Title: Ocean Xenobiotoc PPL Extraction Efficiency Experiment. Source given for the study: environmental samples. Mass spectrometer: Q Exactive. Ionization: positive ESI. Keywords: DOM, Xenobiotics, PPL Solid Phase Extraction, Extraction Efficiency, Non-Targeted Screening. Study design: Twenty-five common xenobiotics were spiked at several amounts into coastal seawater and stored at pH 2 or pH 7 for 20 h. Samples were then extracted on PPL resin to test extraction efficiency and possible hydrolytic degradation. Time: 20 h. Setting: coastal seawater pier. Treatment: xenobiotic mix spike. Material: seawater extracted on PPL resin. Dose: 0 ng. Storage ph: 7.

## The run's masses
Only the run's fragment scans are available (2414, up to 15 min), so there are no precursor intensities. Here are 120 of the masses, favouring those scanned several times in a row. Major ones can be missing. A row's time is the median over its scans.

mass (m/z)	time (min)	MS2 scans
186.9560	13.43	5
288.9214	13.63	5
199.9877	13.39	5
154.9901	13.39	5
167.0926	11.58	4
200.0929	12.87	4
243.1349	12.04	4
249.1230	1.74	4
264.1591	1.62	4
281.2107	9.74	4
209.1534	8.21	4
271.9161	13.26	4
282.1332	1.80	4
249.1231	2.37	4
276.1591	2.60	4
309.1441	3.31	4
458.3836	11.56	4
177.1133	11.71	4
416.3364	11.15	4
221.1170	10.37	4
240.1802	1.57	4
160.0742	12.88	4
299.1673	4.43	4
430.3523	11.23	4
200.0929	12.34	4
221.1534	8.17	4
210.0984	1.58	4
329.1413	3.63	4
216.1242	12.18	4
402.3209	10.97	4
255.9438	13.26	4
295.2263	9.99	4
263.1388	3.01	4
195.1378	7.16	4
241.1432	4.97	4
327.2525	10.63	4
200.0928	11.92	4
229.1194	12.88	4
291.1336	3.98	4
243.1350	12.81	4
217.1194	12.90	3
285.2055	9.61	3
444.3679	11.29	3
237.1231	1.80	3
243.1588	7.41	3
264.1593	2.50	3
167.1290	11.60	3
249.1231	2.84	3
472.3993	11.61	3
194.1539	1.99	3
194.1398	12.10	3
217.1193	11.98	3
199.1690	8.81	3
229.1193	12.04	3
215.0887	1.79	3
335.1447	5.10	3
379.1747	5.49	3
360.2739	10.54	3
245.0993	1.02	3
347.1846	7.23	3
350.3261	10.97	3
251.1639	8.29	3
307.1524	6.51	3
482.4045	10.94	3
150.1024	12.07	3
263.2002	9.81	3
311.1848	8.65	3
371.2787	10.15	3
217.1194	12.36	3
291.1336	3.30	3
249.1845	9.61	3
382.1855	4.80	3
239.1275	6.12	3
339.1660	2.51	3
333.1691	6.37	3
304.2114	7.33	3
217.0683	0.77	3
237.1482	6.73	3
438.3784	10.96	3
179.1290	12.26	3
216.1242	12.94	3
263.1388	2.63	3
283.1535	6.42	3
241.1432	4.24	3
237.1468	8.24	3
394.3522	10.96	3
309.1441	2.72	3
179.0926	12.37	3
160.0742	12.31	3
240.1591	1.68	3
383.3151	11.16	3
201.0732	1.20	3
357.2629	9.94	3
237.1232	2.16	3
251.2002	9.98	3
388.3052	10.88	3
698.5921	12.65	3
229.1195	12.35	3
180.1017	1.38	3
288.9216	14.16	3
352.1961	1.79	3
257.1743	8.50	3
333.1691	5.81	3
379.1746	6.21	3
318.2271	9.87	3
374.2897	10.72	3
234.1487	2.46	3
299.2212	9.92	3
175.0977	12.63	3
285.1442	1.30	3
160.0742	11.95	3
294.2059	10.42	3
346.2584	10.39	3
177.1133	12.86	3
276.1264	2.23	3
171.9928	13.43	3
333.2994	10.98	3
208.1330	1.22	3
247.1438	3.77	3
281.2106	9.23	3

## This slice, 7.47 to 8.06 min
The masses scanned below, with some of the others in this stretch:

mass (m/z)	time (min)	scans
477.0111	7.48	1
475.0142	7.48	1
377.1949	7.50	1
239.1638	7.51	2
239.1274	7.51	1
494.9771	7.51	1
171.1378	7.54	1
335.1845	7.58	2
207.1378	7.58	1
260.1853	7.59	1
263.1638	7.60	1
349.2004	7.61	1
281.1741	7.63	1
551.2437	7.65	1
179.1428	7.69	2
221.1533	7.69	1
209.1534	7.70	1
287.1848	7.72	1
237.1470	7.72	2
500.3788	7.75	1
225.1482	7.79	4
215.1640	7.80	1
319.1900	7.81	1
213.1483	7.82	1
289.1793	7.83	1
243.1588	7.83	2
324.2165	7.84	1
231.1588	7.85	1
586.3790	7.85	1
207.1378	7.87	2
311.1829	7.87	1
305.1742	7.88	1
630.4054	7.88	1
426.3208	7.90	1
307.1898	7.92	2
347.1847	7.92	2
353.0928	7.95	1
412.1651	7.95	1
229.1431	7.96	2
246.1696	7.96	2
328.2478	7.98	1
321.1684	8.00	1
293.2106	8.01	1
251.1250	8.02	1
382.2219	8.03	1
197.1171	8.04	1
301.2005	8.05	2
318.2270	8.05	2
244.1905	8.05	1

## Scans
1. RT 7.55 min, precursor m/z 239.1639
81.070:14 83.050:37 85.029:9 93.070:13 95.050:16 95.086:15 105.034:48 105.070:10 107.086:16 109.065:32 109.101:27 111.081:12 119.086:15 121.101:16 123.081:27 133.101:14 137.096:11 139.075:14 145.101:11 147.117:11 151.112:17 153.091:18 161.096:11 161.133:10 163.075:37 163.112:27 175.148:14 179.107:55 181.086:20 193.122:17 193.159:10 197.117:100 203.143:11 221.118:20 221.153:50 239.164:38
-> C14H23O3+; most likely C14H22O3 as [M+H]+. No structure assigned. Confidence 0.85.
Peaks: 239.164 = C14H23O3+ precursor; 221.153 = C14H21O2+ (H2O lost); 203.143 = C14H19O+ (2 H2O lost); 197.117 = C11H17O3+ (C3H6 lost); 193.159 = C13H21O+ (CH2O2 lost); 193.122 = C12H17O2+ (C2H6O lost); 181.086 = C10H13O3+ (C4H10 lost); 179.107 = C11H15O2+ (C3H8O lost); 175.148 = C13H19+ (CH2O2 + H2O lost); 163.112 = C11H15O+ (C3H8O2 lost); 161.133 = C12H17+ (C2H6O3 lost); 161.096 = C11H13O+; 153.091 = C9H13O2+ (C5H10O lost); 151.112 = C10H15O+ (C4H8O2 lost); 147.117 = C11H15+ (C3H8O3 lost); 145.101 = C11H13+; 139.075 = C8H11O2+; 137.096 = C9H13O+; 119.086 = C9H11+; 111.081 = C7H11O+; 109.101 = C8H13+; 109.065 = C7H9O+; 107.086 = C8H11+; 105.070 = C8H9+; 105.034 = C7H5O+; 95.086 = C7H11+; 95.050 = C6H7O+; 93.070 = C7H9+; 85.029 = C4H5O2+; 83.050 = C5H7O+; 81.070 = C6H9+

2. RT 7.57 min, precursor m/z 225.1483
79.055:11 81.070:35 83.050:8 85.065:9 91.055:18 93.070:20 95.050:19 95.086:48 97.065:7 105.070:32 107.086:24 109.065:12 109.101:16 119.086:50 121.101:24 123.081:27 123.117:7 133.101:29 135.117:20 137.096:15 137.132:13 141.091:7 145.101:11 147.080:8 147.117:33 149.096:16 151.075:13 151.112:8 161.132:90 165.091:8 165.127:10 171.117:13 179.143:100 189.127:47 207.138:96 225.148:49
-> The ion is C13H21O3+. Confidence 0.99.
Peaks: 225.148 = C13H21O3+ precursor; 207.138 = C13H19O2+ (H2O lost); 189.127 = C13H17O+ (2 H2O lost); 179.143 = C12H19O+ (CH2O2 lost); 171.117 = C13H15+ (3 H2O lost); 165.127 = C11H17O+ (C2H4O2 lost); 165.091 = C10H13O2+ (C3H8O lost); 161.132 = C12H17+ (CH2O2 + H2O lost); 151.112 = C10H15O+ (C3H6O2 lost); 151.075 = C9H11O2+ (C4H10O lost); 149.096 = C10H13O+ (C3H8O2 lost); 147.117 = C11H15+ (C2H6O3 lost); 147.080 = C10H11O+; 145.101 = C11H13+; 141.091 = C8H13O2+ (C5H8O lost); 137.132 = C10H17+ (C3H4O3 lost); 137.096 = C9H13O+ (C4H8O2 lost); 135.117 = C10H15+ (C3H6O3 lost); 123.117 = C9H15+; 119.086 = C9H11+; 109.101 = C8H13+; 109.065 = C7H9O+; 107.086 = C8H11+; 105.070 = C8H9+; 97.065 = C6H9O+; 95.086 = C7H11+; 95.050 = C6H7O+; 93.070 = C7H9+; 91.055 = C7H7+; 85.065 = C5H9O+; 83.050 = C5H7O+; 81.070 = C6H9+; 79.055 = C6H7+

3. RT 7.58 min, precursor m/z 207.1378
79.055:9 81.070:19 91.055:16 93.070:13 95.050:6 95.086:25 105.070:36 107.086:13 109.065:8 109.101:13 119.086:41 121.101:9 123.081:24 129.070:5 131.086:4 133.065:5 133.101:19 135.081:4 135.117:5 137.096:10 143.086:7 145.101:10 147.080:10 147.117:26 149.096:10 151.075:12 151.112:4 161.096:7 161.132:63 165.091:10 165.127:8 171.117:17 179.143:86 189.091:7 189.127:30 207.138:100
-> The ion is C13H19O2+. Confidence 1.00.
Peaks: 207.138 = C13H19O2+ precursor; 189.127 = C13H17O+ (H2O lost); 179.143 = C12H19O+ (CO lost); 171.117 = C13H15+ (2 H2O lost); 165.127 = C11H17O+ (C2H2O lost); 165.091 = C10H13O2+ (C3H6 lost); 161.132 = C12H17+ (CH2O2 lost); 161.096 = C11H13O+ (C2H6O lost); 151.112 = C10H15O+ (C3H4O lost); 151.075 = C9H11O2+ (C4H8 lost); 149.096 = C10H13O+ (C3H6O lost); 147.117 = C11H15+ (C2H4O2 lost); 147.080 = C10H11O+ (C3H8O lost); 145.101 = C11H13+ (C2H6O2 lost); 143.086 = C11H11+; 137.096 = C9H13O+ (C4H6O lost); 135.117 = C10H15+ (C3H4O2 lost); 135.081 = C9H11O+ (C4H8O lost); 133.065 = C9H9O+ (C4H10O lost); 131.086 = C10H11+ (C3H8O2 lost); 129.070 = C10H9+; 119.086 = C9H11+ (C4H8O2 lost); 109.101 = C8H13+ (C5H6O2 lost); 109.065 = C7H9O+ (C6H10O lost); 107.086 = C8H11+; 105.070 = C8H9+; 95.086 = C7H11+; 95.050 = C6H7O+; 93.070 = C7H9+; 91.055 = C7H7+; 81.070 = C6H9+; 79.055 = C6H7+

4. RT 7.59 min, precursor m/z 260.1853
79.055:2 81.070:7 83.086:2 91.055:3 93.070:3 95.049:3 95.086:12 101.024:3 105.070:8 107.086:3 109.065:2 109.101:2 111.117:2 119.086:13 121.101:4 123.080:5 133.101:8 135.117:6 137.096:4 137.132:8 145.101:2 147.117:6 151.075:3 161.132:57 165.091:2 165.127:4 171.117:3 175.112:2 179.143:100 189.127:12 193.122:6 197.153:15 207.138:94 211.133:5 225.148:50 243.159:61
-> C13H26NO4+; most likely C13H22O4 as [M+NH4]+. No structure assigned. Confidence 0.98.
Peaks: 243.159 = C13H23O4+ (NH3 lost); 225.148 = C13H21O3+ (H2O + NH3 lost); 211.133 = C12H19O3+; 207.138 = C13H19O2+ (2 H2O + NH3 lost); 197.153 = C12H21O2+ (CH5NO2 lost); 193.122 = C12H17O2+; 189.127 = C13H17O+; 179.143 = C12H19O+; 161.132 = C12H17+; 147.117 = C11H15+; 137.132 = C10H17+; 135.117 = C10H15+; 119.086 = C9H11+; 105.070 = C8H9+; 95.086 = C7H11+; 81.070 = C6H9+

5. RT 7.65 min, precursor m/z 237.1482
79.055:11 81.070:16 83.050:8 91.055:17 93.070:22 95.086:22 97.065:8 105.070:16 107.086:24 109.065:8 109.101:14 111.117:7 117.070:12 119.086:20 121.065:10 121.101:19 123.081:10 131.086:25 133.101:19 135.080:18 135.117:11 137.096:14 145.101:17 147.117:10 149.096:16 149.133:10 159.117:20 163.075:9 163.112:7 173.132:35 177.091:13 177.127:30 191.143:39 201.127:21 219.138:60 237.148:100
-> The ion is C14H21O3+. Confidence 1.00.
Peaks: 237.148 = C14H21O3+ precursor; 219.138 = C14H19O2+ (H2O lost); 201.127 = C14H17O+ (2 H2O lost); 191.143 = C13H19O+ (CH2O2 lost); 177.127 = C12H17O+ (C2H4O2 lost); 177.091 = C11H13O2+ (C3H8O lost); 173.132 = C13H17+ (CH2O2 + H2O lost); 163.112 = C11H15O+ (C3H6O2 lost); 163.075 = C10H11O2+ (C4H10O lost); 159.117 = C12H15+ (C2H6O3 lost); 149.133 = C11H17+ (C3H4O3 lost); 149.096 = C10H13O+ (C4H8O2 lost); 147.117 = C11H15+ (C3H6O3 lost); 145.101 = C11H13+ (C3H8O3 lost); 137.096 = C9H13O+; 135.117 = C10H15+; 135.080 = C9H11O+; 131.086 = C10H11+; 121.065 = C8H9O+; 119.086 = C9H11+; 117.070 = C9H9+; 111.117 = C8H15+; 109.101 = C8H13+; 109.065 = C7H9O+; 107.086 = C8H11+; 105.070 = C8H9+; 97.065 = C6H9O+; 95.086 = C7H11+; 93.070 = C7H9+; 91.055 = C7H7+; 83.050 = C5H7O+; 81.070 = C6H9+; 79.055 = C6H7+

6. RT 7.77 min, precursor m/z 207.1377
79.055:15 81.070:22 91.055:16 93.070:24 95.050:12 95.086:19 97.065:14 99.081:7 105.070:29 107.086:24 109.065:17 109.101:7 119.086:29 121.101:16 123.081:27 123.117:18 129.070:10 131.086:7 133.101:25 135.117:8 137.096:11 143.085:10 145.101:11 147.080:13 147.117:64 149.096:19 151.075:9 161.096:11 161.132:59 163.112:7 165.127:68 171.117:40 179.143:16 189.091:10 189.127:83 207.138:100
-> The ion is C13H19O2+. May be an in-source fragment. Confidence 1.00.
Peaks: 207.138 = C13H19O2+ precursor; 189.127 = C13H17O+ (H2O lost); 179.143 = C12H19O+ (CO lost); 171.117 = C13H15+ (2 H2O lost); 165.127 = C11H17O+ (C2H2O lost); 163.112 = C11H15O+ (C2H4O lost); 161.132 = C12H17+ (CH2O2 lost); 161.096 = C11H13O+ (C2H6O lost); 151.075 = C9H11O2+ (C4H8 lost); 149.096 = C10H13O+ (C3H6O lost); 147.117 = C11H15+ (C2H4O2 lost); 147.080 = C10H11O+ (C3H8O lost); 145.101 = C11H13+ (C2H6O2 lost); 143.085 = C11H11+; 137.096 = C9H13O+ (C4H6O lost); 135.117 = C10H15+ (C3H4O2 lost); 131.086 = C10H11+ (C3H8O2 lost); 129.070 = C10H9+; 123.117 = C9H15+ (C4H4O2 lost); 119.086 = C9H11+ (C4H8O2 lost); 109.101 = C8H13+ (C5H6O2 lost); 109.065 = C7H9O+ (C6H10O lost); 107.086 = C8H11+; 105.070 = C8H9+; 99.081 = C6H11O+; 97.065 = C6H9O+; 95.086 = C7H11+; 95.050 = C6H7O+; 93.070 = C7H9+; 91.055 = C7H7+; 81.070 = C6H9+; 79.055 = C6H7+

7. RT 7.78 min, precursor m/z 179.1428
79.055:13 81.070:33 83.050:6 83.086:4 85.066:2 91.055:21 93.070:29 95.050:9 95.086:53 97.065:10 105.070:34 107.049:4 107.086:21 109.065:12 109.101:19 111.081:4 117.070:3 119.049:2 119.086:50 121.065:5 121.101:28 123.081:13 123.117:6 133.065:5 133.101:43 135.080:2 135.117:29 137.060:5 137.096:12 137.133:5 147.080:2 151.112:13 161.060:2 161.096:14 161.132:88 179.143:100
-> The ion is C12H19O+. Confidence 1.00.
Peaks: 179.143 = C12H19O+ precursor; 161.132 = C12H17+ (H2O lost); 151.112 = C10H15O+ (C2H4 lost); 137.133 = C10H17+ (C2H2O lost); 137.096 = C9H13O+ (C3H6 lost); 135.117 = C10H15+ (C2H4O lost); 123.117 = C9H15+ (C3H4O lost); 121.065 = C8H9O+ (C4H10 lost); 119.086 = C9H11+ (C3H8O lost); 111.081 = C7H11O+ (C5H8 lost); 109.101 = C8H13+ (C4H6O lost); 109.065 = C7H9O+ (C5H10 lost); 107.086 = C8H11+ (C4H8O lost); 107.049 = C7H7O+ (C5H12 lost); 105.070 = C8H9+ (C4H10O lost); 97.065 = C6H9O+ (C6H10 lost); 95.086 = C7H11+ (C5H8O lost); 95.050 = C6H7O+ (C6H12 lost); 93.070 = C7H9+ (C5H10O lost); 91.055 = C7H7+ (C5H12O lost); 83.086 = C6H11+ (C6H8O lost); 83.050 = C5H7O+ (C7H12 lost); 81.070 = C6H9+ (C6H10O lost); 79.055 = C6H7+

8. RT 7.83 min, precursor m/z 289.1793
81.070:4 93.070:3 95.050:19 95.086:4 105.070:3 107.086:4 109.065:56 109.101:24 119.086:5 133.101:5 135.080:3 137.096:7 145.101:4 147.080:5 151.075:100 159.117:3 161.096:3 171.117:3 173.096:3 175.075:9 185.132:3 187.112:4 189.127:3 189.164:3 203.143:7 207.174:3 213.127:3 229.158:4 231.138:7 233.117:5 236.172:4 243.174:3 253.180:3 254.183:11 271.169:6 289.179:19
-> The ion is C18H25O3+. Confidence 1.00.
Peaks: 289.179 = C18H25O3+ precursor; 233.117 = C14H17O3+ (C4H8 lost); 231.138 = C15H19O2+ (C3H6O lost); 203.143 = C14H19O+ (C4H6O2 lost); 175.075 = C11H11O2+; 151.075 = C9H11O2+; 147.080 = C10H11O+; 137.096 = C9H13O+; 119.086 = C9H11+; 109.101 = C8H13+; 109.065 = C7H9O+; 107.086 = C8H11+; 95.086 = C7H11+; 95.050 = C6H7O+

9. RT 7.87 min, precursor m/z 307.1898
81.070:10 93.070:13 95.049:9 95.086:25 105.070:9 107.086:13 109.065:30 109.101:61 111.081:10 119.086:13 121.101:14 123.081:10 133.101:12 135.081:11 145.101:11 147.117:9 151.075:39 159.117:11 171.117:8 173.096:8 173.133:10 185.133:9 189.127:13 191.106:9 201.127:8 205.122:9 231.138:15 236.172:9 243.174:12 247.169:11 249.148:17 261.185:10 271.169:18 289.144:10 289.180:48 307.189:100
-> The ion is C18H27O4+. Confidence 1.00.
Peaks: 307.189 = C18H27O4+ precursor; 289.180 = C18H25O3+ (H2O lost); 271.169 = C18H23O2+ (2 H2O lost); 261.185 = C17H25O2+ (CH2O2 lost); 249.148 = C15H21O3+ (C3H6O lost); 247.169 = C16H23O2+ (C2H4O2 lost); 231.138 = C15H19O2+ (C3H8O2 lost); 205.122 = C13H17O2+; 201.127 = C14H17O+; 191.106 = C12H15O2+; 189.127 = C13H17O+; 185.133 = C14H17+; 173.133 = C13H17+; 173.096 = C12H13O+; 171.117 = C13H15+; 159.117 = C12H15+; 151.075 = C9H11O2+; 147.117 = C11H15+; 145.101 = C11H13+; 135.081 = C9H11O+; 119.086 = C9H11+; 111.081 = C7H11O+; 109.101 = C8H13+; 109.065 = C7H9O+; 107.086 = C8H11+; 105.070 = C8H9+; 95.086 = C7H11+; 95.049 = C6H7O+; 93.070 = C7H9+; 81.070 = C6H9+

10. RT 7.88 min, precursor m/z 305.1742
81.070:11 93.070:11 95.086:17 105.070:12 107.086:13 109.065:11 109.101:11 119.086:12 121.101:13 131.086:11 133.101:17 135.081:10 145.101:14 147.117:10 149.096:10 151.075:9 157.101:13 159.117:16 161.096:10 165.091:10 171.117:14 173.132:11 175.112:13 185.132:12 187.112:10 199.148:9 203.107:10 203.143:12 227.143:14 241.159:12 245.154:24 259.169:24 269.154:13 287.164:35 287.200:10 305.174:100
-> The ion is C18H25O4+. Confidence 1.00.
Peaks: 305.174 = C18H25O4+ precursor; 287.164 = C18H23O3+ (H2O lost); 269.154 = C18H21O2+ (2 H2O lost); 245.154 = C16H21O2+ (C2H4O2 lost); 241.159 = C17H21O+ (CH2O2 + H2O lost); 227.143 = C16H19O+ (C2H6O3 lost); 203.143 = C14H19O+; 203.107 = C13H15O2+; 199.148 = C15H19+; 187.112 = C13H15O+; 185.132 = C14H17+; 175.112 = C12H15O+; 173.132 = C13H17+; 171.117 = C13H15+; 165.091 = C10H13O2+; 161.096 = C11H13O+; 159.117 = C12H15+; 157.101 = C12H13+; 151.075 = C9H11O2+; 149.096 = C10H13O+; 147.117 = C11H15+; 145.101 = C11H13+; 135.081 = C9H11O+; 131.086 = C10H11+; 119.086 = C9H11+; 109.101 = C8H13+; 109.065 = C7H9O+; 107.086 = C8H11+; 105.070 = C8H9+; 95.086 = C7H11+; 93.070 = C7H9+; 81.070 = C6H9+

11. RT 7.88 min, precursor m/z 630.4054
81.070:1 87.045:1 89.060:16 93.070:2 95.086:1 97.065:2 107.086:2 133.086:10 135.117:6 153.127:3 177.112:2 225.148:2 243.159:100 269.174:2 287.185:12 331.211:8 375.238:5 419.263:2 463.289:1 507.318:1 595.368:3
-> C29H60NO13+; most likely C29H56O13 as [M+NH4]+. No structure assigned. Confidence 0.88.
Ranked candidates for C29H56O13 [M+NH4]+: O=C(O)CCCCCCCCCC(=O)OCCOCCOCCOCCOCCOCCOCCOCCOCCO (in silico), p=9%; O=C(CCCCCCCCCC(=O)OCCOCCOCCOCCOCCO)OCCOCCOCCOCCO (in silico), p=3%; other, p=88%
Peaks: 287.185 = C15H27O5+; 243.159 = C13H23O4+; 135.117 = C10H15+; 89.060 = C4H9O2+

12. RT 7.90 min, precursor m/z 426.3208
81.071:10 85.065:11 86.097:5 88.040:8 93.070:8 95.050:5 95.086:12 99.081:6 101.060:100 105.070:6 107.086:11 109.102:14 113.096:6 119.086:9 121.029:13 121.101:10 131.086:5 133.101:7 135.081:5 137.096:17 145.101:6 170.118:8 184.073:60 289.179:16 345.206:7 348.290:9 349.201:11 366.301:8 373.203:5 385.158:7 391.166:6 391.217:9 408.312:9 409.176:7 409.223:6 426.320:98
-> Low-mass fragments fit 170.118 C9H16NO2+, 137.096 C9H13O+, 135.081 C9H11O+, 119.086 C9H11+, 113.096 C7H13O+, 109.102 C8H13+, 107.086 C8H11+, 105.070 C8H9+, 101.060 C5H9O2+, 99.081 C6H11O+, 95.086 C7H11+, 95.050 C6H7O+, 93.070 C7H9+, 88.040 C3H6NO2+, 86.097 C5H12N+, 85.065 C5H9O+, 81.071 C6H9+.

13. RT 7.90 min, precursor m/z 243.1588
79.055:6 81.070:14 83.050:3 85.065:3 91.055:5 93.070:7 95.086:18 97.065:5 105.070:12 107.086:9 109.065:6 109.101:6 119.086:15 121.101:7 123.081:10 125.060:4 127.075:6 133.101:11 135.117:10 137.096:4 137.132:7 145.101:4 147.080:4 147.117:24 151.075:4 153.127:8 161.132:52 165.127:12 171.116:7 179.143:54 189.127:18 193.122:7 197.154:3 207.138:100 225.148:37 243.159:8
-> C13H23O4+; most likely C13H22O4 as [M+H]+. No structure assigned. Confidence 0.91.
Peaks: 243.159 = C13H23O4+ precursor; 225.148 = C13H21O3+ (H2O lost); 207.138 = C13H19O2+ (2 H2O lost); 193.122 = C12H17O2+; 189.127 = C13H17O+ (3 H2O lost); 179.143 = C12H19O+ (CH2O2 + H2O lost); 171.116 = C13H15+; 165.127 = C11H17O+ (C2H6O3 lost); 161.132 = C12H17+; 153.127 = C10H17O+ (C3H6O3 lost); 147.117 = C11H15+; 145.101 = C11H13+; 137.132 = C10H17+; 135.117 = C10H15+; 127.075 = C7H11O2+; 125.060 = C7H9O2+; 119.086 = C9H11+; 109.101 = C8H13+; 109.065 = C7H9O+; 107.086 = C8H11+; 105.070 = C8H9+; 97.065 = C6H9O+; 95.086 = C7H11+; 93.070 = C7H9+; 91.055 = C7H7+; 81.070 = C6H9+; 79.055 = C6H7+

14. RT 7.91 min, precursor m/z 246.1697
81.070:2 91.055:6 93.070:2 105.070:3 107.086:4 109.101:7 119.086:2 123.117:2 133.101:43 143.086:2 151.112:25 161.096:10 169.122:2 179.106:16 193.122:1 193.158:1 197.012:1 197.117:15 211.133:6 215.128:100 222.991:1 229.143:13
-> C12H24NO4+; most likely C12H20O4 as [M+NH4]+. No structure assigned. Confidence 0.99.
Ranked candidates for C12H20O4 [M+NH4]+: COC(=O)CCCCCCC1CCC(=O)O1 (in silico), p=6%; other, p=94%
Peaks: 229.143 = C12H21O4+ (NH3 lost); 215.128 = C11H19O4+ (CH5N lost); 211.133 = C12H19O3+ (H2O + NH3 lost); 197.117 = C11H17O3+; 179.106 = C11H15O2+; 161.096 = C11H13O+; 151.112 = C10H15O+; 109.101 = C8H13+; 91.055 = C7H7+

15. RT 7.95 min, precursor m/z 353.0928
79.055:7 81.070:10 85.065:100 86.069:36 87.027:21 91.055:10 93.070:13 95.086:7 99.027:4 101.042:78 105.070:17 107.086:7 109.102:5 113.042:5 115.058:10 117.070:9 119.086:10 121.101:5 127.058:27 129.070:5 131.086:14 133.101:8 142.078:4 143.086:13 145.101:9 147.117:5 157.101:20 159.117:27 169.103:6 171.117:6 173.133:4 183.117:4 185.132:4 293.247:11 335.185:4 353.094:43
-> Low-mass fragments fit 171.117 C13H15+, 157.101 C12H13+, 145.101 C11H13+, 143.086 C11H11+, 131.086 C10H11+, 129.070 C10H9+, 119.086 C9H11+, 117.070 C9H9+, 109.102 C8H13+, 107.086 C8H11+, 105.070 C8H9+, 95.086 C7H11+, 93.070 C7H9+, 91.055 C7H7+, 85.065 C5H9O+, 81.070 C6H9+, 79.055 C6H7+.

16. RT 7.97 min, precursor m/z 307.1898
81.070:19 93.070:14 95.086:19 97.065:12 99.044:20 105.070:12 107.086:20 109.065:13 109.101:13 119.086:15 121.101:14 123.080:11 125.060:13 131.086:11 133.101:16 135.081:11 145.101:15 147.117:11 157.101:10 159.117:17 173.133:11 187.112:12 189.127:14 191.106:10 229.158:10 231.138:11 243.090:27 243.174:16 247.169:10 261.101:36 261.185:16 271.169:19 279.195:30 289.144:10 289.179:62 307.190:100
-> The ion is C18H27O4+. Confidence 0.97.
Ranked candidates for C18H28O5 [M+H-H2O]+: CC(=O)CC1OC2OC3(C)CCC4C(C)CCC(C1C)C24OO3, p=17%; CC(C)C1C(=O)OC2OC3(C)CCC4C(C)CCC1(C)C24OO3, p=4%; CCCCC1C(=O)OC2OC3(C)CCC4C(C)CCC1C24OO3, p=4%; Hymeglusin, CC(=CC(=O)O)C=C(C)CC(C)CCCCC1OC(=O)C1CO, p=3%; other, p=72%
Peaks: 307.190 = C18H27O4+ precursor; 271.169 = C18H23O2+ (2 H2O lost); 261.185 = C17H25O2+ (CH2O2 lost); 247.169 = C16H23O2+ (C2H4O2 lost); 243.174 = C17H23O+ (CH2O2 + H2O lost); 231.138 = C15H19O2+ (C3H8O2 lost); 191.106 = C12H15O2+; 189.127 = C13H17O+; 187.112 = C13H15O+; 173.133 = C13H17+; 159.117 = C12H15+; 157.101 = C12H13+; 147.117 = C11H15+; 145.101 = C11H13+; 135.081 = C9H11O+; 131.086 = C10H11+; 125.060 = C7H9O2+; 119.086 = C9H11+; 109.101 = C8H13+; 109.065 = C7H9O+; 107.086 = C8H11+; 105.070 = C8H9+; 99.044 = C5H7O2+; 97.065 = C6H9O+; 95.086 = C7H11+; 93.070 = C7H9+; 81.070 = C6H9+

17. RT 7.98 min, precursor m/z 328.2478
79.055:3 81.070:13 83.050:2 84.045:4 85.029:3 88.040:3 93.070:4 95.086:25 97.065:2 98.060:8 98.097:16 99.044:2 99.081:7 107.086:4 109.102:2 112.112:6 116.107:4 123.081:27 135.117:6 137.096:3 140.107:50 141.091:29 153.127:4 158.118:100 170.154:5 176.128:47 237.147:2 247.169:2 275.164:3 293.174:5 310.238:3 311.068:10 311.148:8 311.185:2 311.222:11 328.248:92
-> [M+H]+ of C18H33NO4; a weak lead is CC(C)CC1NC(=O)CCCCCCCC(C)OC(=O)CC1O or something close to it. Confidence 0.55.
Peaks: 328.248 = C18H34NO4+ precursor; 311.222 = C18H31O4+ (NH3 lost); 176.128 = C8H18NO3+; 170.154 = C10H20NO+; 158.118 = C8H16NO2+; 153.127 = C10H17O+; 141.091 = C8H13O2+; 140.107 = C8H14NO+; 135.117 = C10H15+; 116.107 = C6H14NO+; 112.112 = C7H14N+; 99.081 = C6H11O+; 98.097 = C6H12N+; 98.060 = C5H8NO+; 95.086 = C7H11+; 93.070 = C7H9+; 84.045 = C4H6NO+; 81.070 = C6H9+

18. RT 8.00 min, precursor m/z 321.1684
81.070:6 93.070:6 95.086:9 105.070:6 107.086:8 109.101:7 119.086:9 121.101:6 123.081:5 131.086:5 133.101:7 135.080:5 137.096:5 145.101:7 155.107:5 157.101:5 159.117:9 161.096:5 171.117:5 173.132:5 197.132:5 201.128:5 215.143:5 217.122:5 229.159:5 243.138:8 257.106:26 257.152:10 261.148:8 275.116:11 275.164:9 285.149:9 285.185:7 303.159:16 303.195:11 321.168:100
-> Losses from the precursor: H2O to 303.159, CH2O2 to 275.164, CH2O2 + H2O to 257.152, C6H10O5 to 159.117. Low-mass fragments fit 173.132 C13H17+, 161.096 C11H13O+, 155.107 C9H15O2+, 145.101 C11H13+, 137.096 C9H13O+, 135.080 C9H11O+, 131.086 C10H11+, 119.086 C9H11+, 109.101 C8H13+, 107.086 C8H11+, 105.070 C8H9+, 95.086 C7H11+, 93.070 C7H9+, 81.070 C6H9+.

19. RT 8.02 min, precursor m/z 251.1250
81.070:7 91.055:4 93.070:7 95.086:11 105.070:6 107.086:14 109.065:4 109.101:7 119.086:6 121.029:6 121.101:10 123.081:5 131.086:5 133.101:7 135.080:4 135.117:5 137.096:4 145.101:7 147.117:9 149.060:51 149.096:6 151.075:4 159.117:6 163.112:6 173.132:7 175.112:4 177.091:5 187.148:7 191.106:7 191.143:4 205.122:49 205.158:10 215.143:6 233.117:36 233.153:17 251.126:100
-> Appears at about the same time as scan 14, and together they fit one molecule, C12H20O4, as [M+NH4]+ there and [M+Na]+ here. That would make the ion C12H20NaO4+.
Peaks: 251.126 = C12H20NaO4+ precursor; 191.106 = C12H15O2+; 177.091 = C11H13O2+; 175.112 = C12H15O+; 163.112 = C11H15O+; 159.117 = C12H15+; 151.075 = C9H11O2+; 149.096 = C10H13O+; 149.060 = C9H9O2+; 147.117 = C11H15+; 145.101 = C11H13+; 137.096 = C9H13O+; 135.117 = C10H15+; 135.080 = C9H11O+; 131.086 = C10H11+; 121.029 = C7H5O2+; 119.086 = C9H11+; 109.101 = C8H13+; 109.065 = C7H9O+; 107.086 = C8H11+; 105.070 = C8H9+; 95.086 = C7H11+; 93.070 = C7H9+; 91.055 = C7H7+; 81.070 = C6H9+

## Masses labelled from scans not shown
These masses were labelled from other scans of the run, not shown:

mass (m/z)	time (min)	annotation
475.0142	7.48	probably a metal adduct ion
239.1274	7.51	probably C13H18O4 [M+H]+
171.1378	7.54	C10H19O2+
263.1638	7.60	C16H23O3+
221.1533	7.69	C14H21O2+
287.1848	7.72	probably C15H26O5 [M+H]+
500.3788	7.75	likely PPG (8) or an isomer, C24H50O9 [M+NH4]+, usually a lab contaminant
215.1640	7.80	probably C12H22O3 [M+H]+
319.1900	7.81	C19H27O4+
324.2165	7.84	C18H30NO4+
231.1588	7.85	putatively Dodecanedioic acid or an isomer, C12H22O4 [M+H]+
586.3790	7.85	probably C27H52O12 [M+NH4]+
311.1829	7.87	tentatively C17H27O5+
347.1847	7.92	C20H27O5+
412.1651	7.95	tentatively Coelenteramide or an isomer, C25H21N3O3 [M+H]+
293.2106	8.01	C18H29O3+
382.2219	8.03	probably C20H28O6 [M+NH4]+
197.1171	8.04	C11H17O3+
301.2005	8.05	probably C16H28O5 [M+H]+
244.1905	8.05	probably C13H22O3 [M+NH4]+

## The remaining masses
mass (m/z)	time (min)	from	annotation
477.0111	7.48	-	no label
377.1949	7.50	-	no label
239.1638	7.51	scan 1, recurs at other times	probably C14H22O3 [M+H]+ (perhaps background, or a peak's tail)
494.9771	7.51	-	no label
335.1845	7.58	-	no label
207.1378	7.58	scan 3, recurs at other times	C13H19O2+ (perhaps background, or a peak's tail)
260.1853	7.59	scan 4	probably C13H22O4 [M+NH4]+
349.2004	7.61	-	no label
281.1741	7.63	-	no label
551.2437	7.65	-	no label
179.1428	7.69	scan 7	C12H19O+
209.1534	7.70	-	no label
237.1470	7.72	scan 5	C14H21O3+
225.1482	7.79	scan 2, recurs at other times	C13H21O3+ (perhaps background, or a peak's tail)
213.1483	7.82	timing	probably [M+H-H2O]+ of the molecule that gives 231.1588 (putatively Dodecanedioic acid or an isomer)
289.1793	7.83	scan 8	C18H25O3+
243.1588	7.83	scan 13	probably C13H22O4 [M+H]+
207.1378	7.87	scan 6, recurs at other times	C13H19O2+ (perhaps background, or a peak's tail)
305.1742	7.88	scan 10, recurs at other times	C18H25O4+ (perhaps background, or a peak's tail)
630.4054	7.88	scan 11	probably C29H56O13 [M+NH4]+
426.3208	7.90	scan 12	no label
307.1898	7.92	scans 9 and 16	C18H27O4+
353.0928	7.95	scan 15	no label
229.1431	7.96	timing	probably [M+H]+ of the molecule that gives 246.1696 (C12H20O4)
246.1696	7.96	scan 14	probably C12H20O4 [M+NH4]+
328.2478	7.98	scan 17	tentatively CC(C)CC1NC(=O)CCCCCCCC(C)OC(=O)CC1O or an isomer, C18H33NO4 [M+H]+
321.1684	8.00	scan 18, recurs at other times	no label (perhaps background, or a peak's tail)
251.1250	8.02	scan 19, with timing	probably [M+Na]+ of the molecule that gives 246.1696 (C12H20O4)
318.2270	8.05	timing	probably [M+NH4]+ of the molecule that gives 301.2005 (C16H28O5)

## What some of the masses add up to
- At 7.85 min, 2 masses probably come from one molecule, putatively Dodecanedioic acid or an isomer (C12H22O4): 231.1588 [M+H]+ and 213.1483 [M+H-H2O]+.
- At 7.96 min, 3 masses probably come from one molecule, C12H20O4: 246.1696 [M+NH4]+, 229.1431 [M+H]+ and 251.1250 [M+Na]+.
- At 8.05 min, 2 masses probably come from one molecule, C16H28O5: 301.2005 [M+H]+ and 318.2270 [M+NH4]+.